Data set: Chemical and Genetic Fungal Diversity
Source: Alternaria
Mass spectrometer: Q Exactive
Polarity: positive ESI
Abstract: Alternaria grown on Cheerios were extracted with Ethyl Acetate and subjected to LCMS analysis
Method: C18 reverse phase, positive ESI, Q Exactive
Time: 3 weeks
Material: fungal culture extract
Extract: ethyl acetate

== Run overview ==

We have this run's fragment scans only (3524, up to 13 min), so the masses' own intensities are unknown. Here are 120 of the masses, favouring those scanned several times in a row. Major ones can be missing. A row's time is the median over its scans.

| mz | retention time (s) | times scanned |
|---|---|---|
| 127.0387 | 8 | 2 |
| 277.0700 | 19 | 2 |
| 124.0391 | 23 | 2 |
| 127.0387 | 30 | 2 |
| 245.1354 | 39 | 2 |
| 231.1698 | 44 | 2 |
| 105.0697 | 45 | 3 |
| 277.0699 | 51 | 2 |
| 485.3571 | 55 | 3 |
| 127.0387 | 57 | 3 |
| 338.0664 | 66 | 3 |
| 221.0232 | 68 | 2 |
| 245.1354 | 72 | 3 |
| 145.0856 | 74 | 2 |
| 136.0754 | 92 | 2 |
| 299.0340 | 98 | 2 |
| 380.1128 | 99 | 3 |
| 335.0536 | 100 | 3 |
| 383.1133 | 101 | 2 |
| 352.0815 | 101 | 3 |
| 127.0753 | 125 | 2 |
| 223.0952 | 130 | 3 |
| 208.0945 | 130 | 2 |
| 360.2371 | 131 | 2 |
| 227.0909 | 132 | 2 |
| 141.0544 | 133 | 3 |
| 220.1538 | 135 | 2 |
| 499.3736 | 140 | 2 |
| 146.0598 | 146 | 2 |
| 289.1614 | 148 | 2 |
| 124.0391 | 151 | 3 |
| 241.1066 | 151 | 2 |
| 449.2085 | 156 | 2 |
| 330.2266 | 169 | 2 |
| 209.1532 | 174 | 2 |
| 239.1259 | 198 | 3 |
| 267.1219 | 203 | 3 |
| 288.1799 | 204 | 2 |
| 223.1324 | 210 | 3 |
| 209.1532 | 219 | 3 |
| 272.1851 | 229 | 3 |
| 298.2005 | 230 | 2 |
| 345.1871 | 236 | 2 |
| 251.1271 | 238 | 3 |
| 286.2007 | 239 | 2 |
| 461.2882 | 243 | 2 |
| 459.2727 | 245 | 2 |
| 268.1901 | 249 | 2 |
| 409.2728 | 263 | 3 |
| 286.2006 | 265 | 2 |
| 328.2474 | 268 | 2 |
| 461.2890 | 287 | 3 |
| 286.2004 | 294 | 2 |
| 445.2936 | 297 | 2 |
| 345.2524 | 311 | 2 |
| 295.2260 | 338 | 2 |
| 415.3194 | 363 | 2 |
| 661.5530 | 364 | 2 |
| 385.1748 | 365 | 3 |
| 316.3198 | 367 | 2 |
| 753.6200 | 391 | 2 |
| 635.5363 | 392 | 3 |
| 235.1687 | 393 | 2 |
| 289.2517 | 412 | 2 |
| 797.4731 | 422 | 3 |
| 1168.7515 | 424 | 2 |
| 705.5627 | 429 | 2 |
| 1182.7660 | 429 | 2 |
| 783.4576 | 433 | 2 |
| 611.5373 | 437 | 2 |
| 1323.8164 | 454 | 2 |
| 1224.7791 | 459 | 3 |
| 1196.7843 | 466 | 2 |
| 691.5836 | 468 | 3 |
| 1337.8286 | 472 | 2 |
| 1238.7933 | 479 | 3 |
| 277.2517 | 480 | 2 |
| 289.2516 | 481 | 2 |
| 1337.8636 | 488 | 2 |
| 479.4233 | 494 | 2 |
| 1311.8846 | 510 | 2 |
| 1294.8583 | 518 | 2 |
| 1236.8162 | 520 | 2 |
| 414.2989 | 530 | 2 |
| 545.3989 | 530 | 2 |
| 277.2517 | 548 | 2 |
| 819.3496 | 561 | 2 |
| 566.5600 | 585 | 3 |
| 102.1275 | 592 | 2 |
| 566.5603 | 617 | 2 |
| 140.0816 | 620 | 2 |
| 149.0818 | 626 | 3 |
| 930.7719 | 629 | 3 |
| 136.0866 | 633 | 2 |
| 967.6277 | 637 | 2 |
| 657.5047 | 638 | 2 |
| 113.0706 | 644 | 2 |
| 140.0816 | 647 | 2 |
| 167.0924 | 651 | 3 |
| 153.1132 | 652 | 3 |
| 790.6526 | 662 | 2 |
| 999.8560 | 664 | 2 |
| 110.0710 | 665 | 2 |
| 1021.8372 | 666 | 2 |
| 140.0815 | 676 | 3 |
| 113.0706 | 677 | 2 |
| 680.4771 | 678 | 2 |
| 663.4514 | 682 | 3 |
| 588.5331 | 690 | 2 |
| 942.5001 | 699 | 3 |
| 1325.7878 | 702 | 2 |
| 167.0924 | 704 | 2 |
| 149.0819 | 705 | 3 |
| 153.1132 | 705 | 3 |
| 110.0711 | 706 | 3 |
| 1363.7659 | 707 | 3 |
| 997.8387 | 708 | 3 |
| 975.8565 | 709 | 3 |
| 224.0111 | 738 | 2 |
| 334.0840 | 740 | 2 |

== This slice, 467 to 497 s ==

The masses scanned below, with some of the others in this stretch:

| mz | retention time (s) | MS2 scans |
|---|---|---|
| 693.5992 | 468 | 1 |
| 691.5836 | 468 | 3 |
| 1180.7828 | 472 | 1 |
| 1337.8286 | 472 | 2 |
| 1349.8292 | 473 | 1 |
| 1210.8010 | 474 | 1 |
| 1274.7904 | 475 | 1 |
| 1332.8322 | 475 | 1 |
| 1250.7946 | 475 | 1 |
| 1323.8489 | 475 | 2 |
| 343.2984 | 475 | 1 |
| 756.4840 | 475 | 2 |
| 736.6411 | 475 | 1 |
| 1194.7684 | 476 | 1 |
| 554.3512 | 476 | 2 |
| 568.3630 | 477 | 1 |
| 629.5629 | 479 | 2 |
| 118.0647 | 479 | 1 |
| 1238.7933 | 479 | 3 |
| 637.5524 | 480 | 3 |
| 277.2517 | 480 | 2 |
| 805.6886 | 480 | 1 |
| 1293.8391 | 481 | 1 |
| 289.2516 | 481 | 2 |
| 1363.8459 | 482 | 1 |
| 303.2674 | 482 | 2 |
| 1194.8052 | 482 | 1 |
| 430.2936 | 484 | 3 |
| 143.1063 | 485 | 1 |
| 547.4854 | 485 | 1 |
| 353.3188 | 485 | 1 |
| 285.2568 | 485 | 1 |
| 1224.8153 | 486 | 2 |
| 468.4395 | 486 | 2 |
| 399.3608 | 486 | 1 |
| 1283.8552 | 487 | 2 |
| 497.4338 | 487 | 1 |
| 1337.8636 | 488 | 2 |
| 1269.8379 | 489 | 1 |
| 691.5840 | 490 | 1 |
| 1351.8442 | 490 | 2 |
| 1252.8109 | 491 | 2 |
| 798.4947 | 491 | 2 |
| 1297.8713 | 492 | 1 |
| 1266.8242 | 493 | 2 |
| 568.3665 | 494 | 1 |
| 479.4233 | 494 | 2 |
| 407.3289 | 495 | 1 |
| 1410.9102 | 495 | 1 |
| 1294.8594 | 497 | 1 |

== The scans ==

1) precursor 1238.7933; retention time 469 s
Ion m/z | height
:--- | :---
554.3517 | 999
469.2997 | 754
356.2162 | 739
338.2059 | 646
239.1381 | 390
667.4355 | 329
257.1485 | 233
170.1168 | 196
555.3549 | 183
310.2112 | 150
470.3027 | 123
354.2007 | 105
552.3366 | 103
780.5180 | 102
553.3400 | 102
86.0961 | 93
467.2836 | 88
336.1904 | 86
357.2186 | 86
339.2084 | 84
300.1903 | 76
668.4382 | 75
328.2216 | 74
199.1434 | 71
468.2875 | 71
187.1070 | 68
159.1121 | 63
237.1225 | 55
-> Small ions: 170.1168 C9H16NO2+, 159.1121 C7H15N2O2+, 86.0961 C5H12N+.

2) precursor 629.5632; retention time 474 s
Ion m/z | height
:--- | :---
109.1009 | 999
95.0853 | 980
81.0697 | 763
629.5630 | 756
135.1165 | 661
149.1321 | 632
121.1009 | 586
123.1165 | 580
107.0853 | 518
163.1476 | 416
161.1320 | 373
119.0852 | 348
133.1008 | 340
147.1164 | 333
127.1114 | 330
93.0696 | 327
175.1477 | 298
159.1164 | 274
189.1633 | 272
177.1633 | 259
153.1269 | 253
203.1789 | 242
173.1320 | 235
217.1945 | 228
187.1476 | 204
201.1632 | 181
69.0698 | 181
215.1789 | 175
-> Ranked ion formulas (unconfirmed): C45H73O+ 0.86. If right, neutral C45H72O, [M+H]+. If C45H73O+: peaks explained: 217.1945 C16H25+, 215.1789 C16H23+, 203.1789 C15H23+, 201.1632 C15H21+, 189.1633 C14H21+, 187.1476 C14H19+, 177.1633 C13H21+, 175.1477 C13H19+, 173.1320 C13H17+, 163.1476 C12H19+, 161.1320 C12H17+, 159.1164 C12H15+, 153.1269 C10H17O+, 149.1321 C11H17+, 147.1164 C11H15+, 135.1165 C10H15+, 133.1008 C10H13+, 127.1114 C8H15O+, 119.0852 C9H11+, 109.1009 C8H13+, 107.0853 C8H11+, 95.0853 C7H11+, 93.0696 C7H9+, 81.0697 C6H9+, 69.0698 C5H9+.

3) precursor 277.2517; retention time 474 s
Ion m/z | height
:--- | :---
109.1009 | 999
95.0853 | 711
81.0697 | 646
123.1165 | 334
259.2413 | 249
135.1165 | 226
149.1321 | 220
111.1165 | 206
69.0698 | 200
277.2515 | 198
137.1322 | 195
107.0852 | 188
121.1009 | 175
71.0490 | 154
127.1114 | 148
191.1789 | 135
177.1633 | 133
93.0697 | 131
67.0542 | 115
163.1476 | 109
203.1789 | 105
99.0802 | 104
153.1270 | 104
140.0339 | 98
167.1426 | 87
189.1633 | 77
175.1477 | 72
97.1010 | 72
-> Composition C19H33O+; not identified further. (p = 1.00).
Fragment ions: 67.0542 = C5H7+ | 69.0698 = C5H9+ | 71.0490 = C4H7O+ | 81.0697 = C6H9+ | 93.0697 = C7H9+ | 95.0853 = C7H11+ | 97.1010 = C7H13+ | 99.0802 = C6H11O+ | 107.0852 = C8H11+ | 109.1009 = C8H13+ | 111.1165 = C8H15+ | 127.1114 = C8H15O+ | 135.1165 = C10H15+ | 137.1322 = C10H17+ | 149.1321 = C11H17+ | 153.1270 = C10H17O+ | 163.1476 = C12H19+ | 167.1426 = C11H19O+ | 175.1477 = C13H19+ | 177.1633 = C13H21+ | 189.1633 = C14H21+ | 191.1789 = C14H23+ | 203.1789 = C15H23+ | 259.2413 = C19H31+ | 277.2515 = C19H33O+ precursor

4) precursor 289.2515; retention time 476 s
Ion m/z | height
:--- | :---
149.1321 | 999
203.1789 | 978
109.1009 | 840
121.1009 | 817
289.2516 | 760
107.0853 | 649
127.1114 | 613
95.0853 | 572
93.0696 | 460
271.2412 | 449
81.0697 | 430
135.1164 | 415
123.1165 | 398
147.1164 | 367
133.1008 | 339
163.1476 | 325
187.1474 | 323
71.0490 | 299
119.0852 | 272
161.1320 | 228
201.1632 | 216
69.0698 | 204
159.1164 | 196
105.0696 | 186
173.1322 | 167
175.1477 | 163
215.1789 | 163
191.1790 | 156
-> Composition C20H33O+; not identified further. (p = 1.00).
Fragment ions: 69.0698 = C5H9+ | 71.0490 = C4H7O+ | 81.0697 = C6H9+ | 93.0696 = C7H9+ | 95.0853 = C7H11+ | 105.0696 = C8H9+ | 107.0853 = C8H11+ | 109.1009 = C8H13+ | 119.0852 = C9H11+ | 127.1114 = C8H15O+ | 133.1008 = C10H13+ | 135.1164 = C10H15+ | 147.1164 = C11H15+ | 149.1321 = C11H17+ | 159.1164 = C12H15+ | 161.1320 = C12H17+ | 163.1476 = C12H19+ | 173.1322 = C13H17+ | 175.1477 = C13H19+ | 187.1474 = C14H19+ | 191.1790 = C14H23+ | 201.1632 = C15H21+ | 203.1789 = C15H23+ | 215.1789 = C16H23+ | 271.2412 = C20H31+ | 289.2516 = C20H33O+ precursor

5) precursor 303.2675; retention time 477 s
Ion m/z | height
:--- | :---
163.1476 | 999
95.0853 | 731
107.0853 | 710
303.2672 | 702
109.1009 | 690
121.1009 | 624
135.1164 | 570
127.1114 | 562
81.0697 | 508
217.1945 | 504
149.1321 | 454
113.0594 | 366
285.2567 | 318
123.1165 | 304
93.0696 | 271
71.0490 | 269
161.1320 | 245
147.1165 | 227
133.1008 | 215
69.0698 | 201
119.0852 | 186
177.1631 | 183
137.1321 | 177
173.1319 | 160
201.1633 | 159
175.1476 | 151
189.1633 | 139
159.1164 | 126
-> Composition C21H35O+; not identified further. (p = 1.00).
Fragment ions: 69.0698 = C5H9+ | 71.0490 = C4H7O+ | 81.0697 = C6H9+ | 93.0696 = C7H9+ | 95.0853 = C7H11+ | 107.0853 = C8H11+ | 109.1009 = C8H13+ | 119.0852 = C9H11+ | 127.1114 = C8H15O+ | 133.1008 = C10H13+ | 135.1164 = C10H15+ | 137.1321 = C10H17+ | 147.1165 = C11H15+ | 149.1321 = C11H17+ | 159.1164 = C12H15+ | 161.1320 = C12H17+ | 163.1476 = C12H19+ | 173.1319 = C13H17+ | 175.1476 = C13H19+ | 177.1631 = C13H21+ | 189.1633 = C14H21+ | 201.1633 = C15H21+ | 217.1945 = C16H25+ | 285.2567 = C21H33+ | 303.2672 = C21H35O+ precursor

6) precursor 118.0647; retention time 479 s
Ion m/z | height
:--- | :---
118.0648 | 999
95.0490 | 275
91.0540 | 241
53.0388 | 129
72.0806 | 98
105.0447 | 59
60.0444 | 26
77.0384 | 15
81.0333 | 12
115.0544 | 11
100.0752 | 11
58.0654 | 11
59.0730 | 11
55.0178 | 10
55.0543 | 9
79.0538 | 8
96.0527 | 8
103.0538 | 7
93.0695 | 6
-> Composition C8H8N+; not identified further.

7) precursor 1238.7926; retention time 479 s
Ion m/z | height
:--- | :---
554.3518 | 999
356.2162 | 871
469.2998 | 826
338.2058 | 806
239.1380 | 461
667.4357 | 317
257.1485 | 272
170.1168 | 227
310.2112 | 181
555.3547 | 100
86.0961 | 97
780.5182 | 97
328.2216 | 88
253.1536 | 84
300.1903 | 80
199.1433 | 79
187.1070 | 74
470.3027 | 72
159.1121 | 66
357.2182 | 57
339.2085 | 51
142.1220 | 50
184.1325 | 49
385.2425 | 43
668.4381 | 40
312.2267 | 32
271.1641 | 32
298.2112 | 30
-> Small ions: 170.1168 C9H16NO2+, 159.1121 C7H15N2O2+, 86.0961 C5H12N+.

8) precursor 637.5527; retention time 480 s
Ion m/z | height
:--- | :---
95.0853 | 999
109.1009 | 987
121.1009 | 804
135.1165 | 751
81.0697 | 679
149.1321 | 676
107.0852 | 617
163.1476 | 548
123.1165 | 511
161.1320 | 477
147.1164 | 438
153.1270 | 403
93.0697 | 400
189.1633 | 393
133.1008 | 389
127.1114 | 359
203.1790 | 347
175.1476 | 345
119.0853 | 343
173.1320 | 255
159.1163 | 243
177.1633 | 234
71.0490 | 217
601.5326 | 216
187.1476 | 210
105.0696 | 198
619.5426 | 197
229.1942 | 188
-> Formula only (level 4): C43H72O3, [M+H]+.
Fragment ions: 71.0490 = C4H7O+ | 81.0697 = C6H9+ | 93.0697 = C7H9+ | 95.0853 = C7H11+ | 105.0696 = C8H9+ | 107.0852 = C8H11+ | 109.1009 = C8H13+ | 119.0853 = C9H11+ | 127.1114 = C8H15O+ | 133.1008 = C10H13+ | 135.1165 = C10H15+ | 147.1164 = C11H15+ | 149.1321 = C11H17+ | 153.1270 = C10H17O+ | 159.1163 = C12H15+ | 161.1320 = C12H17+ | 163.1476 = C12H19+ | 173.1320 = C13H17+ | 175.1476 = C13H19+ | 177.1633 = C13H21+ | 187.1476 = C14H19+ | 189.1633 = C14H21+ | 203.1790 = C15H23+ | 229.1942 = C17H25+ | 601.5326 = C43H69O+ | 619.5426 = C43H71O2+

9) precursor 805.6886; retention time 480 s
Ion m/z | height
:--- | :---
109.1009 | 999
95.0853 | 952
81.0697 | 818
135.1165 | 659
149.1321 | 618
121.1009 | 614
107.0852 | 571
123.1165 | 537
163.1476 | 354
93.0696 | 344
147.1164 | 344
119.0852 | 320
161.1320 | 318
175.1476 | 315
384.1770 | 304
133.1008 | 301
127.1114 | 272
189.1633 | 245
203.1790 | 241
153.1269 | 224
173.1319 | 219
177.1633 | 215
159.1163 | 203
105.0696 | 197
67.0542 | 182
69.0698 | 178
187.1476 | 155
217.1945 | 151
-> Small ions: 173.1319 C13H17+, 163.1476 C12H19+, 161.1320 C12H17+, 159.1163 C12H15+, 153.1269 C10H17O+, 149.1321 C11H17+, 147.1164 C11H15+, 135.1165 C10H15+, 133.1008 C10H13+, 127.1114 C8H15O+, 119.0852 C9H11+, 109.1009 C8H13+, 107.0852 C8H11+, 105.0696 C8H9+, 95.0853 C7H11+, 93.0696 C7H9+, 81.0697 C6H9+, 69.0698 C5H9+, 67.0542 C5H7+.

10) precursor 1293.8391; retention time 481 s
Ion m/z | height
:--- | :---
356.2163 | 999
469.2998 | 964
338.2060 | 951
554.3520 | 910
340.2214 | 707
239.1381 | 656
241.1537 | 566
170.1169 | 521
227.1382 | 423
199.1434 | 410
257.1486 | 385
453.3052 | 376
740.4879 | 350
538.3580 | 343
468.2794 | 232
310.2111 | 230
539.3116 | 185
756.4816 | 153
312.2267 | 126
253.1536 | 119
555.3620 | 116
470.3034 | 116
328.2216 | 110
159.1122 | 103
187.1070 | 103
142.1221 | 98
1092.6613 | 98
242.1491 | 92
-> Small ions: 170.1169 C9H16NO2+, 159.1122 C7H15N2O2+, 142.1221 C8H16NO+.

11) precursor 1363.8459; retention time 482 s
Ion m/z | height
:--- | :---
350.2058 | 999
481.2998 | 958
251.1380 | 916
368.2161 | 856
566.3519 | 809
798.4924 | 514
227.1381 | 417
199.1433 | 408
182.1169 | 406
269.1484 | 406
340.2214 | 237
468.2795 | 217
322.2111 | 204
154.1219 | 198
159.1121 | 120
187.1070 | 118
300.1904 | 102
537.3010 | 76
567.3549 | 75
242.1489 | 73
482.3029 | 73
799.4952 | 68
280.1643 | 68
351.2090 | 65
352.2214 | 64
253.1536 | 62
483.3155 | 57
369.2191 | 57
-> Small ions: 159.1121 C7H15N2O2+, 154.1219 C9H16NO+.

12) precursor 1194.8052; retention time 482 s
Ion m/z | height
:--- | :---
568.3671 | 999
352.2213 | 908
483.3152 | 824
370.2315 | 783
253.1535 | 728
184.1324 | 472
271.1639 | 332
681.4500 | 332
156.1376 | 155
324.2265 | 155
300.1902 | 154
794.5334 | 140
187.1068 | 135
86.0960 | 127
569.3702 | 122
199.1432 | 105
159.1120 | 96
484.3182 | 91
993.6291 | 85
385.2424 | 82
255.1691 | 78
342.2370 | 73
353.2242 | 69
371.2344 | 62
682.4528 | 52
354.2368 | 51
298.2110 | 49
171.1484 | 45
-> Small ions: 159.1120 C7H15N2O2+, 156.1376 C9H18NO+, 86.0960 C5H12N+.

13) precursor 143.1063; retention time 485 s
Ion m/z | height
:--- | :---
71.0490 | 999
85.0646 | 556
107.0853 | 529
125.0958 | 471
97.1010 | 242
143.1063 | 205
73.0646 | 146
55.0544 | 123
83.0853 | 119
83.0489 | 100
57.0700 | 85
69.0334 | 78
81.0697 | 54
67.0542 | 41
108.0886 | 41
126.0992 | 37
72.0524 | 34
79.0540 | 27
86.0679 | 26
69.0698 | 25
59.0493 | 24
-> Ion C8H15O2+, likely [M+H]+ of C8H14O2; structure open. (p = 0.89).
Fragment ions: 55.0544 = C4H7+ | 57.0700 = C4H9+ | 67.0542 = C5H7+ | 69.0334 = C4H5O+ | 71.0490 = C4H7O+ | 73.0646 = C4H9O+ | 81.0697 = C6H9+ | 83.0489 = C5H7O+ | 83.0853 = C6H11+ | 85.0646 = C5H9O+ | 97.1010 = C7H13+ | 107.0853 = C8H11+ | 125.0958 = C8H13O+ | 143.1063 = C8H15O2+ precursor

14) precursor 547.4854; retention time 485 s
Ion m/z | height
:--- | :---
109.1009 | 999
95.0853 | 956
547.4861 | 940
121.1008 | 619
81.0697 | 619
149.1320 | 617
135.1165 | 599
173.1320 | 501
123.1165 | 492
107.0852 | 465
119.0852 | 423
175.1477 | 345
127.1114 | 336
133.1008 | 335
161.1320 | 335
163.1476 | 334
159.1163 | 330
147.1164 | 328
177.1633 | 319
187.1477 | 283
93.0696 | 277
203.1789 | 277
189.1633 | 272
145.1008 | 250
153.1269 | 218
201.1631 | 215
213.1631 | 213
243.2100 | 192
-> Ranked ion formulas (unconfirmed): C39H63O+ 0.86; C31H67N2O3S+ 0.10. If C39H63O+: assigned product ions: 243.2100 C18H27+, 213.1631 C16H21+, 203.1789 C15H23+, 201.1631 C15H21+, 189.1633 C14H21+, 187.1477 C14H19+, 177.1633 C13H21+, 175.1477 C13H19+, 173.1320 C13H17+, 163.1476 C12H19+, 161.1320 C12H17+, 159.1163 C12H15+, 153.1269 C10H17O+, 149.1320 C11H17+, 147.1164 C11H15+, 145.1008 C11H13+, 135.1165 C10H15+, 133.1008 C10H13+, 127.1114 C8H15O+, 119.0852 C9H11+, 109.1009 C8H13+, 107.0852 C8H11+, 95.0853 C7H11+, 93.0696 C7H9+, 81.0697 C6H9+.

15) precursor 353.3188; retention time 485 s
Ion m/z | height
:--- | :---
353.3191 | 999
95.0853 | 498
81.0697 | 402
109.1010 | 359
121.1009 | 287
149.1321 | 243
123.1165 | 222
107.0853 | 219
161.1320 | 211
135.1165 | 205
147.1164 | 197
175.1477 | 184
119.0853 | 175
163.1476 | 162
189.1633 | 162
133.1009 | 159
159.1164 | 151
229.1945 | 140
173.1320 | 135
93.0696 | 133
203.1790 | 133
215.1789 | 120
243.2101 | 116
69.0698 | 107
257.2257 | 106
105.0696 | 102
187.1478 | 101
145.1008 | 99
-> Tentative composition C26H41+. (p = 0.78).
Fragment ions: 69.0698 = C5H9+ | 81.0697 = C6H9+ | 93.0696 = C7H9+ | 95.0853 = C7H11+ | 105.0696 = C8H9+ | 107.0853 = C8H11+ | 109.1010 = C8H13+ | 119.0853 = C9H11+ | 133.1009 = C10H13+ | 135.1165 = C10H15+ | 145.1008 = C11H13+ | 147.1164 = C11H15+ | 149.1321 = C11H17+ | 159.1164 = C12H15+ | 161.1320 = C12H17+ | 163.1476 = C12H19+ | 173.1320 = C13H17+ | 175.1477 = C13H19+ | 187.1478 = C14H19+ | 189.1633 = C14H21+ | 203.1790 = C15H23+ | 215.1789 = C16H23+ | 229.1945 = C17H25+ | 243.2101 = C18H27+ | 257.2257 = C19H29+ | 353.3191 = C26H41+ precursor

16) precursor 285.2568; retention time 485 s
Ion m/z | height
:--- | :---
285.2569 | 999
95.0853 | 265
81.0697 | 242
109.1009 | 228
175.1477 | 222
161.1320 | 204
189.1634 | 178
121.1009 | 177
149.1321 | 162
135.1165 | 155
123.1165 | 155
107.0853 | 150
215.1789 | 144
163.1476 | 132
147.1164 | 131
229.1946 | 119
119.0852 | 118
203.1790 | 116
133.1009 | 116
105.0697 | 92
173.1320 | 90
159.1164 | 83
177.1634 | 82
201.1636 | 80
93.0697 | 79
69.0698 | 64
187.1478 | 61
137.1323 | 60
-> Composition C21H33+; not identified further. (p = 1.00).
Fragment ions: 69.0698 = C5H9+ | 81.0697 = C6H9+ | 93.0697 = C7H9+ | 95.0853 = C7H11+ | 105.0697 = C8H9+ | 107.0853 = C8H11+ | 109.1009 = C8H13+ | 119.0852 = C9H11+ | 133.1009 = C10H13+ | 135.1165 = C10H15+ | 137.1323 = C10H17+ | 147.1164 = C11H15+ | 149.1321 = C11H17+ | 159.1164 = C12H15+ | 161.1320 = C12H17+ | 163.1476 = C12H19+ | 173.1320 = C13H17+ | 175.1477 = C13H19+ | 177.1634 = C13H21+ | 187.1478 = C14H19+ | 189.1634 = C14H21+ | 201.1636 = C15H21+ | 203.1790 = C15H23+ | 215.1789 = C16H23+ | 229.1946 = C17H25+ | 285.2569 = C21H33+ precursor

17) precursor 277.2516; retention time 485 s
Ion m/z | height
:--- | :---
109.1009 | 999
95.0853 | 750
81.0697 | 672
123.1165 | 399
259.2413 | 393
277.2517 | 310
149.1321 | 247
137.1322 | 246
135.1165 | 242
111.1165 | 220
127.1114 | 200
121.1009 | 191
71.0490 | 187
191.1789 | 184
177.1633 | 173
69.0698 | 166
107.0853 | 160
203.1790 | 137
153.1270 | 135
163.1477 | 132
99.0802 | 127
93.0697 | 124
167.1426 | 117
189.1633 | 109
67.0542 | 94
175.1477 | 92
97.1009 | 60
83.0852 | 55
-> Composition C19H33O+; not identified further. (p = 1.00).
Fragment ions: 67.0542 = C5H7+ | 69.0698 = C5H9+ | 71.0490 = C4H7O+ | 81.0697 = C6H9+ | 83.0852 = C6H11+ | 93.0697 = C7H9+ | 95.0853 = C7H11+ | 97.1009 = C7H13+ | 99.0802 = C6H11O+ | 107.0853 = C8H11+ | 109.1009 = C8H13+ | 111.1165 = C8H15+ | 127.1114 = C8H15O+ | 135.1165 = C10H15+ | 137.1322 = C10H17+ | 149.1321 = C11H17+ | 153.1270 = C10H17O+ | 163.1477 = C12H19+ | 167.1426 = C11H19O+ | 175.1477 = C13H19+ | 177.1633 = C13H21+ | 189.1633 = C14H21+ | 191.1789 = C14H23+ | 203.1790 = C15H23+ | 259.2413 = C19H31+ | 277.2517 = C19H33O+ precursor

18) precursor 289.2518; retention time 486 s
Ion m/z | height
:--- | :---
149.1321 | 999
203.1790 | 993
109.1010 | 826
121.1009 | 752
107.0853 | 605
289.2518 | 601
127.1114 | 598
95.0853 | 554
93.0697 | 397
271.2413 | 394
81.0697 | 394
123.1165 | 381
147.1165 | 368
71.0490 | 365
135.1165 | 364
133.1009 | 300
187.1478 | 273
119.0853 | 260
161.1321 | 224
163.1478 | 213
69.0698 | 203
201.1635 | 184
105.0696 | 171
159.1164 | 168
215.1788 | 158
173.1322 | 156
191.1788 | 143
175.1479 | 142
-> Composition C20H33O+; not identified further. (p = 1.00).
Fragment ions: 69.0698 = C5H9+ | 71.0490 = C4H7O+ | 81.0697 = C6H9+ | 93.0697 = C7H9+ | 95.0853 = C7H11+ | 105.0696 = C8H9+ | 107.0853 = C8H11+ | 109.1010 = C8H13+ | 119.0853 = C9H11+ | 127.1114 = C8H15O+ | 133.1009 = C10H13+ | 135.1165 = C10H15+ | 147.1165 = C11H15+ | 149.1321 = C11H17+ | 159.1164 = C12H15+ | 161.1321 = C12H17+ | 163.1478 = C12H19+ | 173.1322 = C13H17+ | 175.1479 = C13H19+ | 187.1478 = C14H19+ | 191.1788 = C14H23+ | 201.1635 = C15H21+ | 203.1790 = C15H23+ | 215.1788 = C16H23+ | 271.2413 = C20H31+ | 289.2518 = C20H33O+ precursor

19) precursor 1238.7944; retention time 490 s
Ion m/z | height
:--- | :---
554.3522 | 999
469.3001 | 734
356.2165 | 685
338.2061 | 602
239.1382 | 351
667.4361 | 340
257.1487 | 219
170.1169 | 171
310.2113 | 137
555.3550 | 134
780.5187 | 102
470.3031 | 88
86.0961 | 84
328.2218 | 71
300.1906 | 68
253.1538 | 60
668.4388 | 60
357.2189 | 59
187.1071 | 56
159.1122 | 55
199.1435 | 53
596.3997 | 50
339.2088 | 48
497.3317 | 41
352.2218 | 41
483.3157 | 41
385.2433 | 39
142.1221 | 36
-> Small ions: 170.1169 C9H16NO2+, 159.1122 C7H15N2O2+, 86.0961 C5H12N+.

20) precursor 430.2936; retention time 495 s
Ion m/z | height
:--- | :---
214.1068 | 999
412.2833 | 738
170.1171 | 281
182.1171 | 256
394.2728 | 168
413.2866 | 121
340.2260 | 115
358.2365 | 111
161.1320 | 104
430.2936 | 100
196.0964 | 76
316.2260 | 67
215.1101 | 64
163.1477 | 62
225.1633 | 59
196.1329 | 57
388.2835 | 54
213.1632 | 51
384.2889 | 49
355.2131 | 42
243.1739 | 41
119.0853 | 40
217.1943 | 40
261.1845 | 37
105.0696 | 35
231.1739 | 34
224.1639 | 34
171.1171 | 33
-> Level 2: C26H39NO4 | [M+H]+ | C1=CC(C2(C)OC2C)C(C(=O)c2c(O)c(C(C)CC)n(C)c2O)C2C(C)CC(C)CC12.
Fragment ions: 105.0696 = C8H9+ | 119.0853 = C9H11+ | 161.1320 = C12H17+ | 163.1477 = C12H19+ | 170.1171 = C9H16NO2+ | 171.1171 = C13H15+ | 182.1171 = C10H16NO2+ | 196.0964 = C10H14NO3+ | 196.1329 = C11H18NO2+ | 213.1632 = C16H21+ | 214.1068 = C10H16NO4+ | 217.1943 = C16H25+ | 224.1639 = C13H22NO2+ | 225.1633 = C17H21+ | 231.1739 = C16H23O+ | 243.1739 = C17H23O+ | 261.1845 = C17H25O2+ | 316.2260 = C20H30NO2+ | 340.2260 = C22H30NO2+ | 358.2365 = C22H32NO3+ | 384.2889 = C25H38NO2+ | 388.2835 = C24H38NO3+ | 394.2728 = C26H36NO2+ | 412.2833 = C26H38NO3+ | 430.2936 = C26H40NO4+ precursor

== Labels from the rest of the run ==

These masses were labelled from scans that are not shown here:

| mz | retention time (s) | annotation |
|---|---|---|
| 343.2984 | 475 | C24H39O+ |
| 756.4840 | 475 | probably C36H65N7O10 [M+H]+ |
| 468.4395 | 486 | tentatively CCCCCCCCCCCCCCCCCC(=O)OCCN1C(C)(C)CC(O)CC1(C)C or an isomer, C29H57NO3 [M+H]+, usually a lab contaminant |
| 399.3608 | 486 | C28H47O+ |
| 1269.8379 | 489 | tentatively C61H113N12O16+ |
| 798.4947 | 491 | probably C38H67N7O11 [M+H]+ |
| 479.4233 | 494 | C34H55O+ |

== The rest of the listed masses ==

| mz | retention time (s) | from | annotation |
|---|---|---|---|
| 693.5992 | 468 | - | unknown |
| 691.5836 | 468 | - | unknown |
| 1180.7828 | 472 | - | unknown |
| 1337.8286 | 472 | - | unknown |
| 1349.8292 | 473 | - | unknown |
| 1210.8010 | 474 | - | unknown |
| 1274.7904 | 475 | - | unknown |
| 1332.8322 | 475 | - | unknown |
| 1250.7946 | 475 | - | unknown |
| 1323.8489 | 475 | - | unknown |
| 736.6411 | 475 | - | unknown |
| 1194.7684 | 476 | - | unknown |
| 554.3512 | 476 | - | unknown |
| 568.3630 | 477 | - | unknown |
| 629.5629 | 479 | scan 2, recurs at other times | unknown (perhaps background, or a peak's tail) |
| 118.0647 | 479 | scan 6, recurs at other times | probably C8H8N+ (perhaps background, or a peak's tail) |
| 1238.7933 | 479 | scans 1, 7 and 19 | unknown |
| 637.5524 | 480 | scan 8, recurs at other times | probably C43H72O3 [M+H]+ (perhaps background, or a peak's tail) |
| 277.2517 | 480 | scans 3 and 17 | C19H33O+ |
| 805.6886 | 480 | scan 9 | unknown |
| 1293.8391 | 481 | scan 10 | unknown |
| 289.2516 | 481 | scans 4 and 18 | C20H33O+ |
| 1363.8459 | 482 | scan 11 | unknown |
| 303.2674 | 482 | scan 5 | C21H35O+ |
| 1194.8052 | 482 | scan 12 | unknown |
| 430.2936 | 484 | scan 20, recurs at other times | putatively CCC(C)c1c(O)c(C(=O)C2C3C(C)CC(C)CC3C=CC2C2(C)OC2C)c(O)n1C, C26H39NO4 [M+H]+ (perhaps background, or a peak's tail) |
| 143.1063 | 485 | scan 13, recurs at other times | probably C8H14O2 [M+H]+ (perhaps background, or a peak's tail) |
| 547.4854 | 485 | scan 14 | unknown |
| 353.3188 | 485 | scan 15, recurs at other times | tentatively C26H41+ (perhaps background, or a peak's tail) |
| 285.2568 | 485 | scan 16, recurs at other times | C21H33+ (perhaps background, or a peak's tail) |
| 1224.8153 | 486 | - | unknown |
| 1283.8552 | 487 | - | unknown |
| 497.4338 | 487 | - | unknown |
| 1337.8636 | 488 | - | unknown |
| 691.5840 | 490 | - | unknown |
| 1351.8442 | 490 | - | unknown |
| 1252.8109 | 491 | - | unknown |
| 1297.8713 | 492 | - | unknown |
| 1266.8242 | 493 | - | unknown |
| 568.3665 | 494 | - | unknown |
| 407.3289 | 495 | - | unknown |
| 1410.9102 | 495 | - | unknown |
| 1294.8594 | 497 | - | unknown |